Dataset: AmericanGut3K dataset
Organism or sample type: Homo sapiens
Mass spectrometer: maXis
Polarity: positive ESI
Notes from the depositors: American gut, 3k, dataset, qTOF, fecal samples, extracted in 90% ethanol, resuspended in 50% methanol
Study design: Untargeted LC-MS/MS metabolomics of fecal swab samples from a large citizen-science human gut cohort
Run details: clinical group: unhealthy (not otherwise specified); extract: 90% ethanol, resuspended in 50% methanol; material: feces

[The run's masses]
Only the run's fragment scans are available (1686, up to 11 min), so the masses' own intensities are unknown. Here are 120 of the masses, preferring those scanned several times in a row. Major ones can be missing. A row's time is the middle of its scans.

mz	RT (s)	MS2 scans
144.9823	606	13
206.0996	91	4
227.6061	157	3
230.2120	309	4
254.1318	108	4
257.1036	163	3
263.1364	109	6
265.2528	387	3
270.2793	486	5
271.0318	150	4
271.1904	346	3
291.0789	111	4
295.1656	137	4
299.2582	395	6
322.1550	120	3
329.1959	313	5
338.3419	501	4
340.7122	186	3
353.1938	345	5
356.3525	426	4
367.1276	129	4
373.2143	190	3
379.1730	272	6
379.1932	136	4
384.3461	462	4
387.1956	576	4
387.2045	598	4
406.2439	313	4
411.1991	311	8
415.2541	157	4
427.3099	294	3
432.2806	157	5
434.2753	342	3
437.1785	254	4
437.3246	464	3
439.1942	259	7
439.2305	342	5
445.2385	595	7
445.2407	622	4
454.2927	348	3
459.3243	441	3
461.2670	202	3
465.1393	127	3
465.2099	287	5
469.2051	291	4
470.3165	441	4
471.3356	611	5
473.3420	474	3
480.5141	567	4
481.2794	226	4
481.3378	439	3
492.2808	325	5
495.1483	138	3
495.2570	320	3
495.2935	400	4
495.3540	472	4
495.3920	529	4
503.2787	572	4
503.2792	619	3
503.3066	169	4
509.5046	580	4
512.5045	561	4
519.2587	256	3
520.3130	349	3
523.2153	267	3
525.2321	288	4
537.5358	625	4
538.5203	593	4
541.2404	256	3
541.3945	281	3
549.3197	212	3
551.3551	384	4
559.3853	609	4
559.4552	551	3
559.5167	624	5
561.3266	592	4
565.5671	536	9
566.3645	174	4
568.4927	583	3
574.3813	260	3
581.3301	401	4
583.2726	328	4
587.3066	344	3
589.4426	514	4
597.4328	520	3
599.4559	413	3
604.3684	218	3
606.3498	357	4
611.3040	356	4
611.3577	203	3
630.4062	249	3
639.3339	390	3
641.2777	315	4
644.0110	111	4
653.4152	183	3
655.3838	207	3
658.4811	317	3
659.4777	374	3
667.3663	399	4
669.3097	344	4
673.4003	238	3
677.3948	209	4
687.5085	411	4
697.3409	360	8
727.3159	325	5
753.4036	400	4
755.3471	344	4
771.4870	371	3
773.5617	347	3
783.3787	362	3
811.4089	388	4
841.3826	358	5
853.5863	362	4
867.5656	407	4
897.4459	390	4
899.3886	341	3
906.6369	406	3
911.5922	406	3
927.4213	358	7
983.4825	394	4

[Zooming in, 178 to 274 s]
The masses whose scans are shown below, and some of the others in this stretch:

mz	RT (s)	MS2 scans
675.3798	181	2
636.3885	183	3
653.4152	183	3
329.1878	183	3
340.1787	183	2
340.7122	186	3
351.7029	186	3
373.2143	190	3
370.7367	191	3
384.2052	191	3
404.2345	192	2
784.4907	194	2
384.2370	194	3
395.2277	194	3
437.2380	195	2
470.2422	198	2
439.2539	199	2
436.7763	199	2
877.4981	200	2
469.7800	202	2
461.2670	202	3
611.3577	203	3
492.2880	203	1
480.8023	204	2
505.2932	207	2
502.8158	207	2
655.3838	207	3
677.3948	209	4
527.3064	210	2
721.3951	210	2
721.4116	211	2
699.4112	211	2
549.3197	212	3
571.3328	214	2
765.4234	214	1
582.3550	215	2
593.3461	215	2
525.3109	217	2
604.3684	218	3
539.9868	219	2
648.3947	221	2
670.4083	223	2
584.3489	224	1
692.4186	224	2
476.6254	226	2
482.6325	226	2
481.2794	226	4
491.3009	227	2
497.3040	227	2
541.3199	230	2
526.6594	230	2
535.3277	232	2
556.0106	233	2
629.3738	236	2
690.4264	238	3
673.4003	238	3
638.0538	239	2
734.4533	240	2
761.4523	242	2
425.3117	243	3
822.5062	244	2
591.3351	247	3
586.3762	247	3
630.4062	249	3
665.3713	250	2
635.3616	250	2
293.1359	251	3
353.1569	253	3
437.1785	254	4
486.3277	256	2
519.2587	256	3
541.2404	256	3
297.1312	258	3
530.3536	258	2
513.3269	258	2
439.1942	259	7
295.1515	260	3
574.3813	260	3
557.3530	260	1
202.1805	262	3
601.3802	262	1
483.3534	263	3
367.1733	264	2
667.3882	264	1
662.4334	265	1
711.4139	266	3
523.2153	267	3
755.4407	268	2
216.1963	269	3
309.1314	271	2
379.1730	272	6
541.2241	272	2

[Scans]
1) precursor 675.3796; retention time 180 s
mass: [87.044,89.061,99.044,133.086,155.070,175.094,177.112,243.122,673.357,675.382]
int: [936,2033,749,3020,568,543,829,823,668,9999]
Ion formula probably C30H59O16+. (p = 0.81).
Candidates for C30H58O16 [M+H]+, with the chance of each: COC(=O)CCOCCOCCOCCOCCOCCOCCOCCOCCOCCOCCOCCOCCC(=O)OC 0.13 | CC(=O)OCCOCCOCCOCCOCCOCCOCCOCCOCCOCCOCCOCCOCCOC(C)=O 0.06 | COCC(OC)C(OC)C(OC1OC(COC)C(OC)C(OC2OC(COC)C(OC)C(OC)C2OC)C1OC)C(COC)OC 0.04 | COC(=O)CCOCCOCCOCCOCCOCCOCCOCCOCCOCCOCCOCCOCCOC(C)=O 0.04 | other 0.73

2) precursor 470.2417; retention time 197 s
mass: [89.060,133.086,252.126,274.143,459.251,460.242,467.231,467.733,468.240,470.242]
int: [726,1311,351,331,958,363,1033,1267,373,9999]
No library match. Formula: undetermined. By mass alone: 89.060 C4H9O2+. Possible markers: 89.060 (polyethylene glycol unit).

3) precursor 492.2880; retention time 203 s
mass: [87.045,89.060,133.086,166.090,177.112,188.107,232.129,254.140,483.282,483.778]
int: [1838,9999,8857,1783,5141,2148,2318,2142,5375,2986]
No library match. Formula: undetermined. By mass alone: 89.060 C4H9O2+. Possible markers: 89.060 (polyethylene glycol unit).

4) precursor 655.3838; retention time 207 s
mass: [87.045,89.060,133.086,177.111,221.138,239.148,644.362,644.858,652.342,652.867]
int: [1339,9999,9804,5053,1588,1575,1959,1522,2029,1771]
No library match. Tentative formulas, best first: C38H55O9+, score 0.19. By mass alone: 89.060 C4H9O2+. Possible markers: 89.060 (polyethylene glycol unit).

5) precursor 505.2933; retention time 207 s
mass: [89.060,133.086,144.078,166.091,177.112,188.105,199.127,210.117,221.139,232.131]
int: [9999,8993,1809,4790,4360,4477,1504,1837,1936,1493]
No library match. Formula: undetermined. By mass alone: 89.060 C4H9O2+. Possible markers: 89.060 (polyethylene glycol unit).

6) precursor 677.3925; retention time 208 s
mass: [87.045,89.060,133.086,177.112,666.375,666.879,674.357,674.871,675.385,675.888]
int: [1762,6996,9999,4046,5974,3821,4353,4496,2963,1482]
Ion formula probably C30H61O16+. A better scan would help confirm this.

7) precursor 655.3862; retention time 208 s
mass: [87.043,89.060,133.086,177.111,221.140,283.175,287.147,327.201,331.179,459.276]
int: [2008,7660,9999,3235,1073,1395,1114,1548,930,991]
Ion formula probably C31H59O14+. A better scan would help confirm this. (p = 0.69)

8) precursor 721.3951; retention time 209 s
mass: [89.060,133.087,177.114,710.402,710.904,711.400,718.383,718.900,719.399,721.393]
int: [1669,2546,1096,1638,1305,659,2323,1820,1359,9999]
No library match. Formula: undetermined. By mass alone: 89.060 C4H9O2+. Possible markers: 89.060 (polyethylene glycol unit).

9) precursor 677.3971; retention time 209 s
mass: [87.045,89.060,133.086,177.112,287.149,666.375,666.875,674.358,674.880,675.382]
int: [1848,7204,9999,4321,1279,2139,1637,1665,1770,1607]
Ion formula probably C30H61O16+. A better scan would help confirm this. (p = 0.74)

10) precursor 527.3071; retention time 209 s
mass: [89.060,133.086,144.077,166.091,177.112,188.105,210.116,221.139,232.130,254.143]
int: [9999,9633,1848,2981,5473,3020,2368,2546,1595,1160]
Ion formula probably C24H47O12+. A better scan would help confirm this. (p = 0.72)

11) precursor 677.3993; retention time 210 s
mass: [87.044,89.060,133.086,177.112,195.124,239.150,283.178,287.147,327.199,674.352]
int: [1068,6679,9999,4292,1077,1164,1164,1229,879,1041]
Ion formula probably C30H61O16+. A better scan would help confirm this. (p = 0.65)

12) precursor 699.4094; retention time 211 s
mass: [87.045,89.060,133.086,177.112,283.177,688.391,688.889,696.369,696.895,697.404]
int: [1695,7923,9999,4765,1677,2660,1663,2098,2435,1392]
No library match. Tentative formulas, best first: C40H59O10+, score 0.12. By mass alone: 89.060 C4H9O2+. Possible markers: 89.060 (polyethylene glycol unit).

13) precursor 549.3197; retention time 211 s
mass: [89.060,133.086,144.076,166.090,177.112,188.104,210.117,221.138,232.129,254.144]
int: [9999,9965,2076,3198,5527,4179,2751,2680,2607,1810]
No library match. Formula: undetermined. By mass alone: 89.060 C4H9O2+. Possible markers: 89.060 (polyethylene glycol unit).

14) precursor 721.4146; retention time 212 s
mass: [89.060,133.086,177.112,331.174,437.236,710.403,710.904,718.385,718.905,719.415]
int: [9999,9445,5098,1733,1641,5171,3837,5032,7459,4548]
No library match. Formula: undetermined. By mass alone: 89.060 C4H9O2+. Possible markers: 89.060 (polyethylene glycol unit).

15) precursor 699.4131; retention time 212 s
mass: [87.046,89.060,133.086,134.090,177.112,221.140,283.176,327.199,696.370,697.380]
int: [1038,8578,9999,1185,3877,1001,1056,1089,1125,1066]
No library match. Formula: undetermined. By mass alone: 89.060 C4H9O2+. Possible markers: 89.060 (polyethylene glycol unit).

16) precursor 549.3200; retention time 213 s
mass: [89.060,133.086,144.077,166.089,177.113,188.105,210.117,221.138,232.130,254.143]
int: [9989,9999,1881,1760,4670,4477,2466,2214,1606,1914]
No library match. Formula: undetermined. By mass alone: 89.060 C4H9O2+. Possible markers: 89.060 (polyethylene glycol unit).

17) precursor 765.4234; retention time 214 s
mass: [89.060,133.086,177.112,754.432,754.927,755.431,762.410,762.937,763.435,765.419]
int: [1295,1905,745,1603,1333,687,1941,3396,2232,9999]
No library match. Formula: undetermined. By mass alone: 89.060 C4H9O2+. Possible markers: 89.060 (polyethylene glycol unit).

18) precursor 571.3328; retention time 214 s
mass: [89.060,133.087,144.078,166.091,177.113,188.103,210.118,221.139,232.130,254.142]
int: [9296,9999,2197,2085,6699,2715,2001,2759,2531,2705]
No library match. Formula: undetermined. By mass alone: 89.060 C4H9O2+. Possible markers: 89.060 (polyethylene glycol unit).

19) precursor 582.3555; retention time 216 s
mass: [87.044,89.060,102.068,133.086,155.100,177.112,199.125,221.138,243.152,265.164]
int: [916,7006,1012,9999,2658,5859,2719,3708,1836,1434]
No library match. Formula: undetermined. By mass alone: 89.060 C4H9O2+, 87.044 C4H7O2+. Possible markers: 89.060 (polyethylene glycol unit).

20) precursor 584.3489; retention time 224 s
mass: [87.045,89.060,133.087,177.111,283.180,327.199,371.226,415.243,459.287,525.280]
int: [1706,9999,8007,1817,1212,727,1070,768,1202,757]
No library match. Formula: undetermined. By mass alone: 89.060 C4H9O2+, 87.045 C4H7O2+. Possible markers: 89.060 (polyethylene glycol unit).

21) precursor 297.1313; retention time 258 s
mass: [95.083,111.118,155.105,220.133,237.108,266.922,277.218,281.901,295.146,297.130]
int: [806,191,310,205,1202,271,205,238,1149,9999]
Likely formula C13H22O6 ([M+Na]+, ion C13H22NaO6+).

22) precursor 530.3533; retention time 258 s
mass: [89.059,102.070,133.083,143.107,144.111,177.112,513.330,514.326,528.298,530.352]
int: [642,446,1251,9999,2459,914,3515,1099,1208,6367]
Likely formula C24H48O11 ([M+NH4]+, ion C24H52NO11+). (p = 0.92). Likely class: Fatty Acyls. A better scan would help confirm this.
Candidates for C24H48O11 [M+NH4]+, with the chance of each: CCCCCC(=O)OCCOCCOCCOCCOCCOCCOCCOCCOCCO 0.39 | CCC(C)CC(=O)OCCOCCOCCOCCOCCOCCOCCOCCOCCO (in silico) 0.06 | other 0.55

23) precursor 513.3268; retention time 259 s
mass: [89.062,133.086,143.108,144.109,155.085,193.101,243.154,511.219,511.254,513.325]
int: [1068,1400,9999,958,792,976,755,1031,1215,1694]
Elutes with scan 22, and together they fit one molecule, C24H48O11, as [M+NH4]+ there and [M+H]+ here. So this ion is probably C24H49O11+.

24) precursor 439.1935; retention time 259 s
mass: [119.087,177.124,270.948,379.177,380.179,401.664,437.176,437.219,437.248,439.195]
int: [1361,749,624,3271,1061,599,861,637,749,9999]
Ion formula probably C20H32NaO9+.

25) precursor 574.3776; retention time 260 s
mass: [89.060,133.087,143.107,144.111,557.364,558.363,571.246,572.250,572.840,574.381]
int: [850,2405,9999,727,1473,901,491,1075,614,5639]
Ion formula C26H56NO12+; adduct and structure open. A better scan would help confirm this.

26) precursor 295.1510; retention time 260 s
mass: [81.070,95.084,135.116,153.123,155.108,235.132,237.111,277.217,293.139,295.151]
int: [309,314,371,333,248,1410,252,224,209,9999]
Likely formula C14H24O5 ([M+Na]+, ion C14H24NaO5+). A better scan would help confirm this. (p = 0.72).
Candidates for C14H24O5 [M+Na]+, with the chance of each: CC(=O)OC1CC(C(C)(C)O)C(OC(C)=O)CC1C 0.13 | CC(=O)OC1CC(C(C)C)CC(OC(C)=O)C1CO (in silico) 0.03 | other 0.84

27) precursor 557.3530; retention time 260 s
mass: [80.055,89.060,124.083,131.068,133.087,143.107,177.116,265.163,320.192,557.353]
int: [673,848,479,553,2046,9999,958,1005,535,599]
Likely formula C26H52O12 ([M+H]+, ion C26H53O12+). (p = 0.73)

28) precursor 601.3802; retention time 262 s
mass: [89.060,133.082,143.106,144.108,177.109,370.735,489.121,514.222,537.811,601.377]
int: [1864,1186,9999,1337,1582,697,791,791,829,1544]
Ion formula probably C28H57O13+. (p = 0.67)

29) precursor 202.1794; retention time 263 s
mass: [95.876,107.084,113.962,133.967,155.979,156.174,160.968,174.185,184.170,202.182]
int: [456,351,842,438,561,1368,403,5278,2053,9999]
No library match. Tentative formulas, best first: C11H24NO2+, score 0.90. The first would be C11H23NO2 as [M+H]+. Mass differences fit CO to 174.185, CH2O2 to 156.174. By mass alone: 174.185 C10H24NO+, 156.174 C10H22N+.

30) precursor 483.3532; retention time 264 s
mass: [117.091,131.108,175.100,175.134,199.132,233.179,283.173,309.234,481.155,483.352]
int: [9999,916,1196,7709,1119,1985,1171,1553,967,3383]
Ion formula probably C24H51O9+. A better scan would help confirm this.

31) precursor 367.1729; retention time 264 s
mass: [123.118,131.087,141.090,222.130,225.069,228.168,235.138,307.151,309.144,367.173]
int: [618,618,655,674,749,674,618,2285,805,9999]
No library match. Formula: undetermined. Mass differences fit C2H4O2 to 307.151.

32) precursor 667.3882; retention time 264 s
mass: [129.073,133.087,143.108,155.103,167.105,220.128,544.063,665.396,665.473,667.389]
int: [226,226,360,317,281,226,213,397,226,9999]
Ion formula probably C30H60NaO14+. This ion alone may not settle the call.

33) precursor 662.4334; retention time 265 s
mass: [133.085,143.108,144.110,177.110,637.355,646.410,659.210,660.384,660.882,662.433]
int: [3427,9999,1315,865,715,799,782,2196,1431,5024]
Ion formula probably C30H64NO14+.

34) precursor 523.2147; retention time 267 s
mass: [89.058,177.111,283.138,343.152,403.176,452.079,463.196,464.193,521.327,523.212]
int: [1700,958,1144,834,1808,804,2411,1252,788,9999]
Ion formula probably C24H36NaO11+.

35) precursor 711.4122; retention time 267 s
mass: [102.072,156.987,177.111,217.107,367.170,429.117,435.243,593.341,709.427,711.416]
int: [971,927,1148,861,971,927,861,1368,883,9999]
Ion formula probably C32H64NaO15+. This ion alone may not settle the call.

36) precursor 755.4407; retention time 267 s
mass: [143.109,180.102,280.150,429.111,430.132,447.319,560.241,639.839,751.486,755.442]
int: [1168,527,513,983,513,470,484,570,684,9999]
Ion formula probably C34H68NaO16+. This ion alone may not settle the call.

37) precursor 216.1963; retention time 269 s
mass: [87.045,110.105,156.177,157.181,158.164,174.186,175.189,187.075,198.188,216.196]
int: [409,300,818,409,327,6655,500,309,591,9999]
Likely formula C12H25NO2 ([M+H]+, ion C12H26NO2+). A better scan would help confirm this. (p = 0.91).
Candidates for C12H25NO2 [M+H]+, with the chance of each: CC(=O)NCCCCCCCCCCO (in silico) 0.13 | CCCCCCCCN(CCO)C(C)=O (in silico) 0.04 | other 0.83

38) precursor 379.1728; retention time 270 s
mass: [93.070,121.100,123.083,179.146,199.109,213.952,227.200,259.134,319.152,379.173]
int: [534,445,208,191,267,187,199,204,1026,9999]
Ion formula probably C18H28NaO7+. (p = 0.72)

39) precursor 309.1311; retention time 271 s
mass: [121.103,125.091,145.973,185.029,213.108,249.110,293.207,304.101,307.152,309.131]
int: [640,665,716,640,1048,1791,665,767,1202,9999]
Ion formula probably C14H22NaO6+.

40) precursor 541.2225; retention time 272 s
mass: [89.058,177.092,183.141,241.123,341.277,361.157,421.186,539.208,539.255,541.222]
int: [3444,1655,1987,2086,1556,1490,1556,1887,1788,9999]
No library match. Formula: undetermined. Mass differences fit C6H12O6 to 361.157.

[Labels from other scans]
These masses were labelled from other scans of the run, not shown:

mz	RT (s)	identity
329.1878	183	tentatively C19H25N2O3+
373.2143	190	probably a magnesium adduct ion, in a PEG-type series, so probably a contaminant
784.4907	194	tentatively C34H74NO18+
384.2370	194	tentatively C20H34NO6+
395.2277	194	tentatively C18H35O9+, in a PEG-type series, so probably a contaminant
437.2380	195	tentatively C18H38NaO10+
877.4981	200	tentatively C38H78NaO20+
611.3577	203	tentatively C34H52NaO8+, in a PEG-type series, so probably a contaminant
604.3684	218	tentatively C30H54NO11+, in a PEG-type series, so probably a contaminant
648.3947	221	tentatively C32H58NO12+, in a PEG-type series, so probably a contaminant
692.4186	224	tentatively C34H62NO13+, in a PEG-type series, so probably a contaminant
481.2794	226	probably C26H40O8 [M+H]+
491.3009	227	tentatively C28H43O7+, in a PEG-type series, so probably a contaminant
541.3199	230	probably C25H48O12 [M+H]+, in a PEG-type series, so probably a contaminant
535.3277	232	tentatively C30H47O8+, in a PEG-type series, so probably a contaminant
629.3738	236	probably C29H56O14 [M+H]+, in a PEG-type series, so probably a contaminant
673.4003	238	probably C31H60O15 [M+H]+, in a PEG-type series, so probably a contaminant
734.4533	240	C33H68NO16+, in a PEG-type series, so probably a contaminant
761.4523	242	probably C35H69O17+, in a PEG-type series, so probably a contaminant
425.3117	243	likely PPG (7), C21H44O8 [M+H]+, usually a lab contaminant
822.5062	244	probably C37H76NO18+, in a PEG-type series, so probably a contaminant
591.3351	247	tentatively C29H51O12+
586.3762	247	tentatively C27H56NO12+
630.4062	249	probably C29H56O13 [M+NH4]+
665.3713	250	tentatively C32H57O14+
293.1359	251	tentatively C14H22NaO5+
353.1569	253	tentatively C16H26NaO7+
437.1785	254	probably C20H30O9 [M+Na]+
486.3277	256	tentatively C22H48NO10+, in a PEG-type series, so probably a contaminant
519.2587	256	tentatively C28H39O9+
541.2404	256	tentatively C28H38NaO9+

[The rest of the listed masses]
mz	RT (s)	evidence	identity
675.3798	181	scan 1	tentatively C30H59O16+
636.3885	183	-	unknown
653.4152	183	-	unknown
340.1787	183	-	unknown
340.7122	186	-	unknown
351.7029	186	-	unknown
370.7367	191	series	probably an ethoxylated polymer, one of a series 44.026 Da apart in neutral mass
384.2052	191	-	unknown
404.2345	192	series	probably an ethoxylated polymer, one of a series 44.026 Da apart in neutral mass
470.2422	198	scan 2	unknown
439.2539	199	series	probably an ethoxylated polymer, one of a series 44.026 Da apart in neutral mass
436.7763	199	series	probably an ethoxylated polymer, one of a series 44.026 Da apart in neutral mass
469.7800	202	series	probably an ethoxylated polymer, one of a series 44.026 Da apart in neutral mass
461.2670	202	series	probably an ethoxylated polymer, one of a series 44.026 Da apart in neutral mass
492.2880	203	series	probably an ethoxylated polymer, one of a series 44.026 Da apart in neutral mass
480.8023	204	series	probably an ethoxylated polymer, one of a series 44.026 Da apart in neutral mass
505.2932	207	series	probably an ethoxylated polymer, one of a series 44.026 Da apart in neutral mass
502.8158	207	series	probably an ethoxylated polymer, one of a series 44.026 Da apart in neutral mass
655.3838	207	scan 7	tentatively C31H59O14+, in a PEG-type series, so probably a contaminant
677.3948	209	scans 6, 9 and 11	tentatively C30H61O16+, in a PEG-type series, so probably a contaminant
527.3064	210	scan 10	tentatively C24H47O12+, in a PEG-type series, so probably a contaminant
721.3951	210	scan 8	unknown
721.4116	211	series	probably an ethoxylated polymer, one of a series 44.026 Da apart in neutral mass
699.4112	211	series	probably an ethoxylated polymer, one of a series 44.026 Da apart in neutral mass
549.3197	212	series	probably an ethoxylated polymer, one of a series 44.026 Da apart in neutral mass
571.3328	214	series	probably an ethoxylated polymer, one of a series 44.026 Da apart in neutral mass
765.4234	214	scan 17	unknown
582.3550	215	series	probably an ethoxylated polymer, one of a series 44.026 Da apart in neutral mass
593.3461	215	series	probably an ethoxylated polymer, one of a series 44.026 Da apart in neutral mass
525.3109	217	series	probably an ethoxylated polymer, one of a series 44.026 Da apart in neutral mass
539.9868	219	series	probably an ethoxylated polymer, one of a series 44.026 Da apart in neutral mass
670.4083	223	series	probably an ethoxylated polymer, one of a series 44.026 Da apart in neutral mass
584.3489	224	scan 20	unknown
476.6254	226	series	probably an ethoxylated polymer, one of a series 44.026 Da apart in neutral mass
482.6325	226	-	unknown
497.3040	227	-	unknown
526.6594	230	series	probably an ethoxylated polymer, one of a series 44.026 Da apart in neutral mass
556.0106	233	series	probably an ethoxylated polymer, one of a series 44.026 Da apart in neutral mass
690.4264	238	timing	probably [M+NH4]+ of the molecule that gives 673.4003 (C31H60O15), in a PEG-type series, so probably a contaminant
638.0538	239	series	probably an ethoxylated polymer, one of a series 44.026 Da apart in neutral mass
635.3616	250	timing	probably [M+Na]+ of the molecule that gives 630.4062 (C29H56O13)
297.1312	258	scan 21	probably C13H22O6 [M+Na]+
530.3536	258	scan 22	probably C24H48O11 [M+NH4]+, in a PEG-type series, so probably a contaminant
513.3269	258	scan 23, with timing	probably [M+H]+ of the molecule that gives 530.3536 (C24H48O11), in a PEG-type series, so probably a contaminant
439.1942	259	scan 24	tentatively C20H32NaO9+
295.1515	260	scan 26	probably C14H24O5 [M+Na]+
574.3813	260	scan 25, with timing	probably [M+NH4]+ of the molecule that gives 557.3530 (C26H52O12)
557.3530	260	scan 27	probably C26H52O12 [M+H]+
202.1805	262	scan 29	unknown
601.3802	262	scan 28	tentatively C28H57O13+
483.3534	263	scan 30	tentatively C24H51O9+
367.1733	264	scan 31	unknown
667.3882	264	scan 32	tentatively C30H60NaO14+
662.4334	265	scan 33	tentatively C30H64NO14+
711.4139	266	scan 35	tentatively C32H64NaO15+
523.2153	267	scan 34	tentatively C24H36NaO11+
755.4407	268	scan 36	tentatively C34H68NaO16+
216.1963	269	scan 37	probably C12H25NO2 [M+H]+
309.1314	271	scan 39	tentatively C14H22NaO6+
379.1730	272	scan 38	tentatively C18H28NaO7+
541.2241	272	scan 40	unknown

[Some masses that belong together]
- At 238 s, 2 masses probably come from one molecule, C31H60O15, in a PEG-type series, so probably a contaminant: 673.4003 [M+H]+ and 690.4264 [M+NH4]+.
- At 249 s, 2 masses probably come from one molecule, C29H56O13: 630.4062 [M+NH4]+ and 635.3616 [M+Na]+.
- At 258 s, 2 masses probably come from one molecule, C24H48O11, in a PEG-type series, so probably a contaminant: 530.3536 [M+NH4]+ and 513.3269 [M+H]+.
- At 260 s, 2 masses probably come from one molecule, C26H52O12: 557.3530 [M+H]+ and 574.3813 [M+NH4]+.